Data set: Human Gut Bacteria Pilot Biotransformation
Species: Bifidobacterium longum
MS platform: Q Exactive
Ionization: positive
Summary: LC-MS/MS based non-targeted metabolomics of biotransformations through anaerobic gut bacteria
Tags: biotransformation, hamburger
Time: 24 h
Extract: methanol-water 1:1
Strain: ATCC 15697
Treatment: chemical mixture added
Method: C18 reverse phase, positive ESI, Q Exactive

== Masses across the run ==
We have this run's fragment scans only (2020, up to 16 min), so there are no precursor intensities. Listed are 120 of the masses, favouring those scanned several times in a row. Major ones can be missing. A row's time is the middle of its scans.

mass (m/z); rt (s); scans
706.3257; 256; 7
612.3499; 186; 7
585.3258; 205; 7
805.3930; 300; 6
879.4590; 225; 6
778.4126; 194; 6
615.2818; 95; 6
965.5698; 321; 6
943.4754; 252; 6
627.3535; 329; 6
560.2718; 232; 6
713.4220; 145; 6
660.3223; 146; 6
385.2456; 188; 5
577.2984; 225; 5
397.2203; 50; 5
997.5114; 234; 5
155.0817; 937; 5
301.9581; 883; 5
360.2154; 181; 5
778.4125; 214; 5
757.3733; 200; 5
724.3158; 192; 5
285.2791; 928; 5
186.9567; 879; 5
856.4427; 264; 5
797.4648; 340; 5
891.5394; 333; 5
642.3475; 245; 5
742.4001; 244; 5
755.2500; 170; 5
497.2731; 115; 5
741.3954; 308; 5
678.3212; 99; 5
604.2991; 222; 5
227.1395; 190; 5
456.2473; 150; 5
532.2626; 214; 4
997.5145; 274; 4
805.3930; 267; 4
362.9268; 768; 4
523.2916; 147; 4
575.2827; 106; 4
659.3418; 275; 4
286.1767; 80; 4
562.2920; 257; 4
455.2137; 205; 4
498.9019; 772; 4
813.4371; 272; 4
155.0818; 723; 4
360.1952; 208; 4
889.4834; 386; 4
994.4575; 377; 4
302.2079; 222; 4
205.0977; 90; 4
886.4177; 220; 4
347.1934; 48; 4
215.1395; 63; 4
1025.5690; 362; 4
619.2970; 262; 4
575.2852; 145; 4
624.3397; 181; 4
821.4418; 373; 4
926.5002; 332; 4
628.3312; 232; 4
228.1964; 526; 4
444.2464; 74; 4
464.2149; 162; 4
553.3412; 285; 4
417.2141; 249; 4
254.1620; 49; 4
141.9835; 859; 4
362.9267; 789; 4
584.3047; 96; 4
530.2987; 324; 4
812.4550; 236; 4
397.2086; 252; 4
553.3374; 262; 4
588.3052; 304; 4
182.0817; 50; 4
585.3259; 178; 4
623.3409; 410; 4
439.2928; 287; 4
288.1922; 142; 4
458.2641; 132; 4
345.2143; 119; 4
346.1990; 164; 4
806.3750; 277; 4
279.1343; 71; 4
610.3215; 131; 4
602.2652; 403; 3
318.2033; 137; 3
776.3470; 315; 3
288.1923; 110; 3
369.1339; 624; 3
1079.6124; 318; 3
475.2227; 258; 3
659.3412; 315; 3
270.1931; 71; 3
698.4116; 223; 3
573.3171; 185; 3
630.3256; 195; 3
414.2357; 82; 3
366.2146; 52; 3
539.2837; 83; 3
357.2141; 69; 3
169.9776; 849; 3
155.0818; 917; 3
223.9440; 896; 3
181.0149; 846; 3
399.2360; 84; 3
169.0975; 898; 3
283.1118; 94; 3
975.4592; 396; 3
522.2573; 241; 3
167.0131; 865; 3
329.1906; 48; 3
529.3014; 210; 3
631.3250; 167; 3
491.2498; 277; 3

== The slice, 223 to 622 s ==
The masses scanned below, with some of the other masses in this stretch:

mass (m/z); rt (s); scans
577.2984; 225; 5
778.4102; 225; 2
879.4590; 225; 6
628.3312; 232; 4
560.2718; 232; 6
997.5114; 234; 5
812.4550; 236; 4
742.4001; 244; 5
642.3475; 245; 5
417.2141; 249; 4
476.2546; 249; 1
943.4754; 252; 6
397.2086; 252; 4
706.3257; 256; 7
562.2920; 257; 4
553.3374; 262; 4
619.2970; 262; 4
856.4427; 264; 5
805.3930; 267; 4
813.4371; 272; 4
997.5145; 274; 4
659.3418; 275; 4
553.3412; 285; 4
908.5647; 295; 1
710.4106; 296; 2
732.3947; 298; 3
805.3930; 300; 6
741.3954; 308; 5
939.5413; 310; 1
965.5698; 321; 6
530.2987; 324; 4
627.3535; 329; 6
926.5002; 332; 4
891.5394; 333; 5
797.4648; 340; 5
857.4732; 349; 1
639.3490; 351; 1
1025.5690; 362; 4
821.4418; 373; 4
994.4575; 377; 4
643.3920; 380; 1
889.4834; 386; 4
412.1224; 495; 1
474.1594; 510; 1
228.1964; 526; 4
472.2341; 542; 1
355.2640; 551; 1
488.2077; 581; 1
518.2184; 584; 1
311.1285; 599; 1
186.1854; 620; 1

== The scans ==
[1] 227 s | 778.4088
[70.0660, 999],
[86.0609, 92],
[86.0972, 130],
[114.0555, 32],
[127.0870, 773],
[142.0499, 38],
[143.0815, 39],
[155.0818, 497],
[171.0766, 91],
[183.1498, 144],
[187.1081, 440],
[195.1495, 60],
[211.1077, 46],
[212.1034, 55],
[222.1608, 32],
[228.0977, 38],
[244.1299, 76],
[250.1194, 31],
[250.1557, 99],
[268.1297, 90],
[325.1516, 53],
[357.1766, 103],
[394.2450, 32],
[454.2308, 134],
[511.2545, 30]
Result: C35H56N9O11+; most likely C35H55N9O11 as [M+H]+. No structure assigned.
Possible structures for C35H55N9O11 [M+H]+ (probability):
- CC(C)CC(NC(=O)C1CCCN1C(=O)CN)C(=O)NCC(=O)N1CCCC1C(=O)N1CC(O)CC1C(=O)NCC(=O)N1CCCC1C(=O)NC(C)C(=O)O (in silico) 11%
- other 89%
Assigned peaks:
- 357.1766 C14H29O10+
- 325.1516 C14H21N4O5+
- 268.1297 C12H18N3O4+
- 250.1557 C13H20N3O2+
- 244.1299 C10H18N3O4+
- 212.1034 C9H14N3O3+
- 211.1077 C10H15N2O3+
- 195.1495 C11H19N2O+
- 187.1081 C8H15N2O3+
- 183.1498 C10H19N2O+
- 171.0766 C7H11N2O3+
- 155.0818 C7H11N2O2+
- 127.0870 C6H11N2O+
- 86.0972 C5H12N+
- 86.0609 C4H8NO+
- 70.0660 C4H8N+

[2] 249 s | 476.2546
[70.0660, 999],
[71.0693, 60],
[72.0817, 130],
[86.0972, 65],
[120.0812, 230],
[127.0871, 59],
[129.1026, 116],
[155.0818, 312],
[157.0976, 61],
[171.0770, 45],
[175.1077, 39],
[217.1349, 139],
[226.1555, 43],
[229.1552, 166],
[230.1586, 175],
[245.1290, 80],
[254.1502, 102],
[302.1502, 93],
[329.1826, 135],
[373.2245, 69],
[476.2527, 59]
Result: Fragments with one fitting formula: 157.0976 C7H13N2O2+, 155.0818 C7H11N2O2+, 129.1026 C6H13N2O+, 127.0871 C6H11N2O+, 120.0812 C8H10N+, 86.0972 C5H12N+.

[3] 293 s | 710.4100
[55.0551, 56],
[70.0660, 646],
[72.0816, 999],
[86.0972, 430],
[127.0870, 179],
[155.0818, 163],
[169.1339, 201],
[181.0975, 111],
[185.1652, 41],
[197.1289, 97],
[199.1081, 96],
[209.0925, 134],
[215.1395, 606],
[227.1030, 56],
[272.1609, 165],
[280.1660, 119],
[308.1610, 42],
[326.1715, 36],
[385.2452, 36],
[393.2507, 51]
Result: [M+H]+ of C33H55N7O10; probably CC(C)CC(NC(=O)C(NC(=O)C1CCCN1C(=O)C(N)CCC(=O)O)C(C)C)C(=O)NCC(=O)N1CCCC1C(=O)NC(C(=O)O)C(C)C or a near isomer.
Assigned peaks:
- 308.1610 C15H22N3O4+
- 280.1660 C14H22N3O3+
- 272.1609 C12H22N3O4+
- 227.1030 C10H15N2O4+
- 215.1395 C10H19N2O3+
- 209.0925 C10H13N2O3+
- 199.1081 C9H15N2O3+
- 197.1289 C10H17N2O2+
- 185.1652 C10H21N2O+
- 181.0975 C9H13N2O2+
- 169.1339 C9H17N2O+
- 155.0818 C7H11N2O2+
- 127.0870 C6H11N2O+
- 86.0972 C5H12N+
- 72.0816 C4H10N+
- 70.0660 C4H8N+
- 55.0551 C4H7+

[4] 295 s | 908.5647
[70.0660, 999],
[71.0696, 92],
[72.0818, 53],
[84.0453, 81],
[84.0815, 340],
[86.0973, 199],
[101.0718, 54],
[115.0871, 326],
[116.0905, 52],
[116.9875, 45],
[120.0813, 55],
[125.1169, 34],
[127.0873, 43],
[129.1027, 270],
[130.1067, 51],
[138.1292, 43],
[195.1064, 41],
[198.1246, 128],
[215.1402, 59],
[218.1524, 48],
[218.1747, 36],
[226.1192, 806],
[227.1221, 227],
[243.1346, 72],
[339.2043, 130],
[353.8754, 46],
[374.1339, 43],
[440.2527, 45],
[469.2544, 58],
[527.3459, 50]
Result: Fragments with one fitting formula: 129.1027 C6H13N2O+, 120.0813 C8H10N+, 115.0871 C5H11N2O+, 101.0718 C4H9N2O+, 84.0815 C5H10N+.

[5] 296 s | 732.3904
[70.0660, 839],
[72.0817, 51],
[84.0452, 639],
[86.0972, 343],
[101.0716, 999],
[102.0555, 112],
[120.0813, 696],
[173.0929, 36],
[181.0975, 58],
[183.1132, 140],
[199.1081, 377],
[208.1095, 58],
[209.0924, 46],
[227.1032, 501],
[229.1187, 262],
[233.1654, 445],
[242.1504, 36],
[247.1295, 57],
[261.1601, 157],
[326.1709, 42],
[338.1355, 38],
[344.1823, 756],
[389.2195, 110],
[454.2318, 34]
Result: Elutes with scan 3, and the two masses fit one molecule, C33H55N7O10, as [M+H]+ there and [M+Na]+ here. Tentatively CC(C)CC(NC(=O)C(NC(=O)C1CCCN1C(=O)C(N)CCC(=O)O)C(C)C)C(=O)NCC(=O)N1CCCC1C(=O)NC(C(=O)O)C(C)C or a related isomer (C33H55N7O10, [M+Na]+). This ion alone may not settle the call.
Assigned peaks:
- 326.1709 C14H21N7NaO+
- 261.1601 C15H21N2O2+
- 233.1654 C14H21N2O+
- 209.0924 C10H13N2O3+
- 199.1081 C9H15N2O3+
- 183.1132 C9H15N2O2+
- 181.0975 C9H13N2O2+
- 120.0813 C8H10N+
- 102.0555 C4H8NO2+
- 101.0716 C4H9N2O+
- 86.0972 C5H12N+
- 84.0452 C4H6NO+
- 72.0817 C4H10N+
- 70.0660 C4H8N+

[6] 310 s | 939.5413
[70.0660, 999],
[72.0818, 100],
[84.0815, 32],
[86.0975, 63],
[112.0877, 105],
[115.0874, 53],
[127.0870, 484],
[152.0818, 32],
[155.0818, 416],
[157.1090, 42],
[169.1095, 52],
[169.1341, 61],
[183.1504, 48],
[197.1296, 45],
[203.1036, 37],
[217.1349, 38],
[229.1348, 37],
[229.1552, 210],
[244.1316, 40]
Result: Tentative composition C45H71N12O10+.
Assigned peaks:
- 229.1552 C11H21N2O3+
- 197.1296 C10H17N2O2+
- 183.1504 C10H19N2O+
- 169.1341 C9H17N2O+
- 169.1095 C7H13N4O+
- 157.1090 C6H13N4O+
- 155.0818 C7H11N2O2+
- 127.0870 C6H11N2O+
- 115.0874 C5H11N2O+
- 112.0877 C5H10N3+
- 86.0975 C5H12N+
- 72.0818 C4H10N+
- 70.0660 C4H8N+

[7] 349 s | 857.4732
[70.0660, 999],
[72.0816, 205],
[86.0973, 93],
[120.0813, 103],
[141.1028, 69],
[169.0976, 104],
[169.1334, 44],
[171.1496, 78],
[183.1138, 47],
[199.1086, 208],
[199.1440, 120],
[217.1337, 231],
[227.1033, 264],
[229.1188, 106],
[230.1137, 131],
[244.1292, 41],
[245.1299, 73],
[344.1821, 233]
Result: Fragments with one fitting formula: 171.1496 C9H19N2O+, 169.0976 C8H13N2O2+, 141.1028 C7H13N2O+, 120.0813 C8H10N+.

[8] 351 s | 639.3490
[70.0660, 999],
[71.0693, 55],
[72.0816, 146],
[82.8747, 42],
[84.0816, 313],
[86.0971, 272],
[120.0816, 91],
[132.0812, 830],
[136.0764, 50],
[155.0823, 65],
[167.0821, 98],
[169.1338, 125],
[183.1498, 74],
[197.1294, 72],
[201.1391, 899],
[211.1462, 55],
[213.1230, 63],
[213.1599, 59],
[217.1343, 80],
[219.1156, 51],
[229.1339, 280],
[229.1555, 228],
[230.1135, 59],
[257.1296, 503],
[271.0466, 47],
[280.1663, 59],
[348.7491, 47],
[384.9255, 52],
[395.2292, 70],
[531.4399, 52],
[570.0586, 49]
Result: C33H47N6O7+; most likely C33H46N6O7 as [M+H]+. No structure assigned.
Assigned peaks:
- 395.2292 C19H31N4O5+
- 280.1663 C14H22N3O3+
- 271.0466 C12H7N4O4+
- 257.1296 C15H17N2O2+
- 230.1135 C9H16N3O4+
- 229.1555 C11H21N2O3+
- 229.1339 C14H17N2O+
- 217.1343 C13H17N2O+
- 213.1599 C11H21N2O2+
- 201.1391 C13H17N2+
- 197.1294 C10H17N2O2+
- 183.1498 C10H19N2O+
- 169.1338 C9H17N2O+
- 167.0821 C8H11N2O2+
- 155.0823 C7H11N2O2+
- 136.0764 C8H10NO+
- 132.0812 C9H10N+
- 120.0816 C8H10N+
- 86.0971 C5H12N+
- 84.0816 C5H10N+
- 72.0816 C4H10N+
- 70.0660 C4H8N+

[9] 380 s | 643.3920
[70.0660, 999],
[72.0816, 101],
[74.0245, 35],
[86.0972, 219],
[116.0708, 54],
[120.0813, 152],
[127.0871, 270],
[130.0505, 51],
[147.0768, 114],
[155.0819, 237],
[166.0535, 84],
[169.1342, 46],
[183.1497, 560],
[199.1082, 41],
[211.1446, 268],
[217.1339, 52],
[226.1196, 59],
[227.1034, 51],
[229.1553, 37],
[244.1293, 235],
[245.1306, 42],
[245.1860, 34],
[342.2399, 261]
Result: Fragments with one fitting formula: 155.0819 C7H11N2O2+, 147.0768 C5H11N2O3+, 130.0505 C5H8NO3+, 127.0871 C6H11N2O+, 120.0813 C8H10N+, 116.0708 C5H10NO2+, 86.0972 C5H12N+.

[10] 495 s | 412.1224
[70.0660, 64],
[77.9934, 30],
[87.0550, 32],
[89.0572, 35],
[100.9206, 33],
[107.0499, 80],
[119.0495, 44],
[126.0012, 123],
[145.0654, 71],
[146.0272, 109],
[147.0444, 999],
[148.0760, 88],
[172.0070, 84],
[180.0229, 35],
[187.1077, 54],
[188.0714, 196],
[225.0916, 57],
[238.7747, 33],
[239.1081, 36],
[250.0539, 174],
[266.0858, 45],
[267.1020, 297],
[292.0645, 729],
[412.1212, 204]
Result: C22H22NO5S+; most likely C22H21NO5S as [M+H]+. No structure assigned.
Assigned peaks:
- 412.1212 precursor
- 292.0645 C14H14NO4S+
- 267.1020 C17H15O3+
- 266.0858 C13H16NO3S+
- 250.0539 C12H12NO3S+
- 225.0916 C15H13O2+
- 188.0714 C11H10NO2+
- 172.0070 C6H6NO3S+
- 148.0760 C9H10NO+
- 147.0444 C9H7O2+
- 146.0272 C5H8NO2S+
- 145.0654 C10H9O+
- 126.0012 C5H4NOS+
- 119.0495 C8H7O+
- 107.0499 C7H7O+
- 70.0660 C4H8N+

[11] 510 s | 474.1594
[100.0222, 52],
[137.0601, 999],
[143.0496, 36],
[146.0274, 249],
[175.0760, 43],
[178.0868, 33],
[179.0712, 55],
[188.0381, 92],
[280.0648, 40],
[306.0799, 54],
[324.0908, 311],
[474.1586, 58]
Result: Formula candidates: C24H28NO7S+, score 0.80. Assuming C24H28NO7S+: fragment formulas: 324.0908 C15H18NO5S+, 306.0799 C15H16NO4S+, 280.0648 C13H14NO4S+, 188.0381 C7H10NO3S+, 179.0712 C10H11O3+, 175.0760 C11H11O2+, 146.0274 C5H8NO2S+, 137.0601 C8H9O2+, 100.0222 C4H6NS+.

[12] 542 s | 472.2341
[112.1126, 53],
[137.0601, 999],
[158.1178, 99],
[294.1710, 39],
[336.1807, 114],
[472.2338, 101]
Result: Tentative composition C26H34NO7+.
Assigned peaks:
- 472.2338 precursor
- 336.1807 C18H26NO5+
- 158.1178 C8H16NO2+
- 137.0601 C8H9O2+
- 112.1126 C7H14N+

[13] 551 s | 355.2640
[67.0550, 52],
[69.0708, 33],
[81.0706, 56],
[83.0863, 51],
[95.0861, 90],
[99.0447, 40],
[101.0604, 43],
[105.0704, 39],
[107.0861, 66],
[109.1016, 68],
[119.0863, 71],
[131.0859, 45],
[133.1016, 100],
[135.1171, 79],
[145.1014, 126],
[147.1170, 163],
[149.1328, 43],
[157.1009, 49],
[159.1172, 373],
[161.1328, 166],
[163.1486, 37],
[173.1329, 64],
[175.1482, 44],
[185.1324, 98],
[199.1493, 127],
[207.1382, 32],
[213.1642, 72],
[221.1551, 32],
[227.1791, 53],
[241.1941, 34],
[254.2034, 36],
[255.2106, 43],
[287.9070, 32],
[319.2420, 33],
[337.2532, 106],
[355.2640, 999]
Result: Ion formula C24H35O2+; adduct and structure open. Class: Steroids and steroid derivatives. May be an in-source fragment.
Assigned peaks:
- 355.2640 precursor
- 337.2532 C24H33O+ loss of H2O
- 319.2420 C24H31+ loss of 2 H2O
- 255.2106 C19H27+
- 221.1551 C14H21O2+
- 213.1642 C16H21+
- 207.1382 C13H19O2+
- 199.1493 C15H19+
- 185.1324 C14H17+
- 175.1482 C13H19+
- 173.1329 C13H17+
- 163.1486 C12H19+
- 161.1328 C12H17+
- 159.1172 C12H15+
- 157.1009 C12H13+
- 149.1328 C11H17+
- 147.1170 C11H15+
- 145.1014 C11H13+
- 135.1171 C10H15+
- 133.1016 C10H13+
- 131.0859 C10H11+
- 119.0863 C9H11+
- 109.1016 C8H13+
- 107.0861 C8H11+
- 105.0704 C8H9+
- 101.0604 C5H9O2+
- 99.0447 C5H7O2+
- 95.0861 C7H11+
- 83.0863 C6H11+
- 81.0706 C6H9+
- 69.0708 C5H9+
- 67.0550 C5H7+

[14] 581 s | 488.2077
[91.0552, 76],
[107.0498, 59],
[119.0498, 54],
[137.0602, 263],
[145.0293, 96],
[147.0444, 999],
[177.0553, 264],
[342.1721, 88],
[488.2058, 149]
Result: Ion formula C29H30NO6+; adduct and structure open.
Assigned peaks:
- 488.2058 precursor
- 342.1721 C20H24NO4+
- 177.0553 C10H9O3+
- 147.0444 C9H7O2+
- 145.0293 C9H5O2+
- 137.0602 C8H9O2+
- 119.0498 C8H7O+
- 107.0498 C7H7O+
- 91.0552 C7H7+

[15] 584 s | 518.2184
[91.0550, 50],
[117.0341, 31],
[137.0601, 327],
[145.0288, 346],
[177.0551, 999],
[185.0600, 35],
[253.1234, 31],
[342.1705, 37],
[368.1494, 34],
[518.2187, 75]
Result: Level 4: C30H31NO7 | [M+H]+.
Assigned peaks:
- 518.2187 precursor
- 177.0551 C10H9O3+
- 145.0288 C9H5O2+
- 137.0601 C8H9O2+
- 91.0550 C7H7+

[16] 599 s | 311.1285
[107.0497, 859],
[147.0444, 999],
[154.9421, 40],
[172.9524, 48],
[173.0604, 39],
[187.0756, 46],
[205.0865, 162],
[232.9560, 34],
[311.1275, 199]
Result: Ion formula C19H19O4+; adduct and structure open.
Assigned peaks:
- 311.1275 precursor
- 205.0865 C12H13O3+
- 187.0756 C12H11O2+
- 147.0444 C9H7O2+
- 107.0497 C7H7O+

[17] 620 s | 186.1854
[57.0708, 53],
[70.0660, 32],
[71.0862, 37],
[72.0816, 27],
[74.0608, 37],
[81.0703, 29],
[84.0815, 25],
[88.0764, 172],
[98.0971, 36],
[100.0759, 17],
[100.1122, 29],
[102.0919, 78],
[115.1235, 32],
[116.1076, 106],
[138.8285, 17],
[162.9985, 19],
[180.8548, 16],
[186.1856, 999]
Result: C11H24NO+; most likely C11H23NO as [M+H]+. No structure assigned.
Assigned peaks:
- 186.1856 precursor
- 116.1076 C6H14NO+ loss of C5H10
- 102.0919 C5H12NO+ loss of C6H12
- 100.1122 C6H14N+ loss of C5H10O
- 100.0759 C5H10NO+ loss of C6H14
- 98.0971 C6H12N+ loss of C5H12O
- 88.0764 C4H10NO+ loss of C7H14
- 84.0815 C5H10N+
- 81.0703 C6H9+
- 74.0608 C3H8NO+
- 72.0816 C4H10N+
- 71.0862 C5H11+
- 70.0660 C4H8N+
- 57.0708 C4H9+

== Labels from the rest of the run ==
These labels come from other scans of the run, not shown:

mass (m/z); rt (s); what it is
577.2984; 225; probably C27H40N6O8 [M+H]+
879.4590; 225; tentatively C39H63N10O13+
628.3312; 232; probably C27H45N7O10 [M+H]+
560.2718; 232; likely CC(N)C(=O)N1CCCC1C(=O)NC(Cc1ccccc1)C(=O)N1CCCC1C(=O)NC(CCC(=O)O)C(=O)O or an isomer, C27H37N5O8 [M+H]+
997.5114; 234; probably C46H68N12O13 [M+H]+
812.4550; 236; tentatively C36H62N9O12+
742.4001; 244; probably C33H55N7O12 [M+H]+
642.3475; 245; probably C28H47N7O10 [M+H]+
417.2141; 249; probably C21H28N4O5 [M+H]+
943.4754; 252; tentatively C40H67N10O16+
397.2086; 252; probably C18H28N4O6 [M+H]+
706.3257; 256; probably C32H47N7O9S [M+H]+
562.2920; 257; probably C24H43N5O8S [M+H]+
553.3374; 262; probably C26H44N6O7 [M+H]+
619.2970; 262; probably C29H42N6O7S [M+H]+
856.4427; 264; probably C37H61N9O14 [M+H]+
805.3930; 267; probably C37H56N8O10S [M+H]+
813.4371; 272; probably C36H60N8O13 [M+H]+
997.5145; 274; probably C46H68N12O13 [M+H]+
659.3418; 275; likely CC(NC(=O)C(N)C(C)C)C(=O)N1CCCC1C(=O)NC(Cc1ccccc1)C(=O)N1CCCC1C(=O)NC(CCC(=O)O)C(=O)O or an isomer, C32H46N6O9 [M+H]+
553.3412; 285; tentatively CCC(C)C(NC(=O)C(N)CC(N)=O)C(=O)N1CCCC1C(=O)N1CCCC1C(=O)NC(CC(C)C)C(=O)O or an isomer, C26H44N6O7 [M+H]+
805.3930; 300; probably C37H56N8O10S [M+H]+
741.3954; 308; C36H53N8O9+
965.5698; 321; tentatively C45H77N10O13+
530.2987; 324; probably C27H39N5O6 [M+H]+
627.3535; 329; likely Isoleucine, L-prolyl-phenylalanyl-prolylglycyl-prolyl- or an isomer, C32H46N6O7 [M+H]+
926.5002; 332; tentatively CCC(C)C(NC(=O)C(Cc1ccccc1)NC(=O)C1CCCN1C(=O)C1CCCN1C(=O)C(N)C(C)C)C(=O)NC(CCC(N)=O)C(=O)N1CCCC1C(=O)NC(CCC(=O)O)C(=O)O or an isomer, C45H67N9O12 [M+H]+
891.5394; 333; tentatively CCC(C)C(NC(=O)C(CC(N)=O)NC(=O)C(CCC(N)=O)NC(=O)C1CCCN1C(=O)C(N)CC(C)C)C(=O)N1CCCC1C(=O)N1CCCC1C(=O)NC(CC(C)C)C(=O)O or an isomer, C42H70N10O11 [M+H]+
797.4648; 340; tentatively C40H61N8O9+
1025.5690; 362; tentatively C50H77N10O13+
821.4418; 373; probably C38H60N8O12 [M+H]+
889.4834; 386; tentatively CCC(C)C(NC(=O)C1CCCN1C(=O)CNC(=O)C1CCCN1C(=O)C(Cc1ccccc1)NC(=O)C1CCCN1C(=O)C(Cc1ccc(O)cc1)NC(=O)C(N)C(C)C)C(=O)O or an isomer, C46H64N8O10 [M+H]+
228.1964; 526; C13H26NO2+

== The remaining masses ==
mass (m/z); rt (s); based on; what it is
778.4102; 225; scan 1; probably C35H55N9O11 [M+H]+
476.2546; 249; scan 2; not assigned
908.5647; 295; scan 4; not assigned
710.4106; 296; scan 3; likely CC(C)CC(NC(=O)C(NC(=O)C1CCCN1C(=O)C(N)CCC(=O)O)C(C)C)C(=O)NCC(=O)N1CCCC1C(=O)NC(C(=O)O)C(C)C or an isomer, C33H55N7O10 [M+H]+
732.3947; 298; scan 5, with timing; probably [M+Na]+ of the molecule that gives 710.4106 (C33H55N7O10)
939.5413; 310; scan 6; tentatively C45H71N12O10+
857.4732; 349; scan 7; not assigned
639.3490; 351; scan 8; probably C33H46N6O7 [M+H]+
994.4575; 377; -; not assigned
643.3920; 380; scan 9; not assigned
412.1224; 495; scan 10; probably C22H21NO5S [M+H]+
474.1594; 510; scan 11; not assigned
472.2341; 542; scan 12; tentatively C26H34NO7+
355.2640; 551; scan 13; C24H35O2+
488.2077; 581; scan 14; C29H30NO6+
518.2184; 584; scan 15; probably C30H31NO7 [M+H]+
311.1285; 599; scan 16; C19H19O4+
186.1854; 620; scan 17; probably C11H23NO [M+H]+

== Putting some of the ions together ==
- At 296 s, 2 masses probably come from one molecule, likely CC(C)CC(NC(=O)C(NC(=O)C1CCCN1C(=O)C(N)CCC(=O)O)C(C)C)C(=O)NCC(=O)N1CCCC1C(=O)NC(C(=O)O)C(C)C or an isomer (C33H55N7O10): 710.4106 [M+H]+ and 732.3947 [M+Na]+.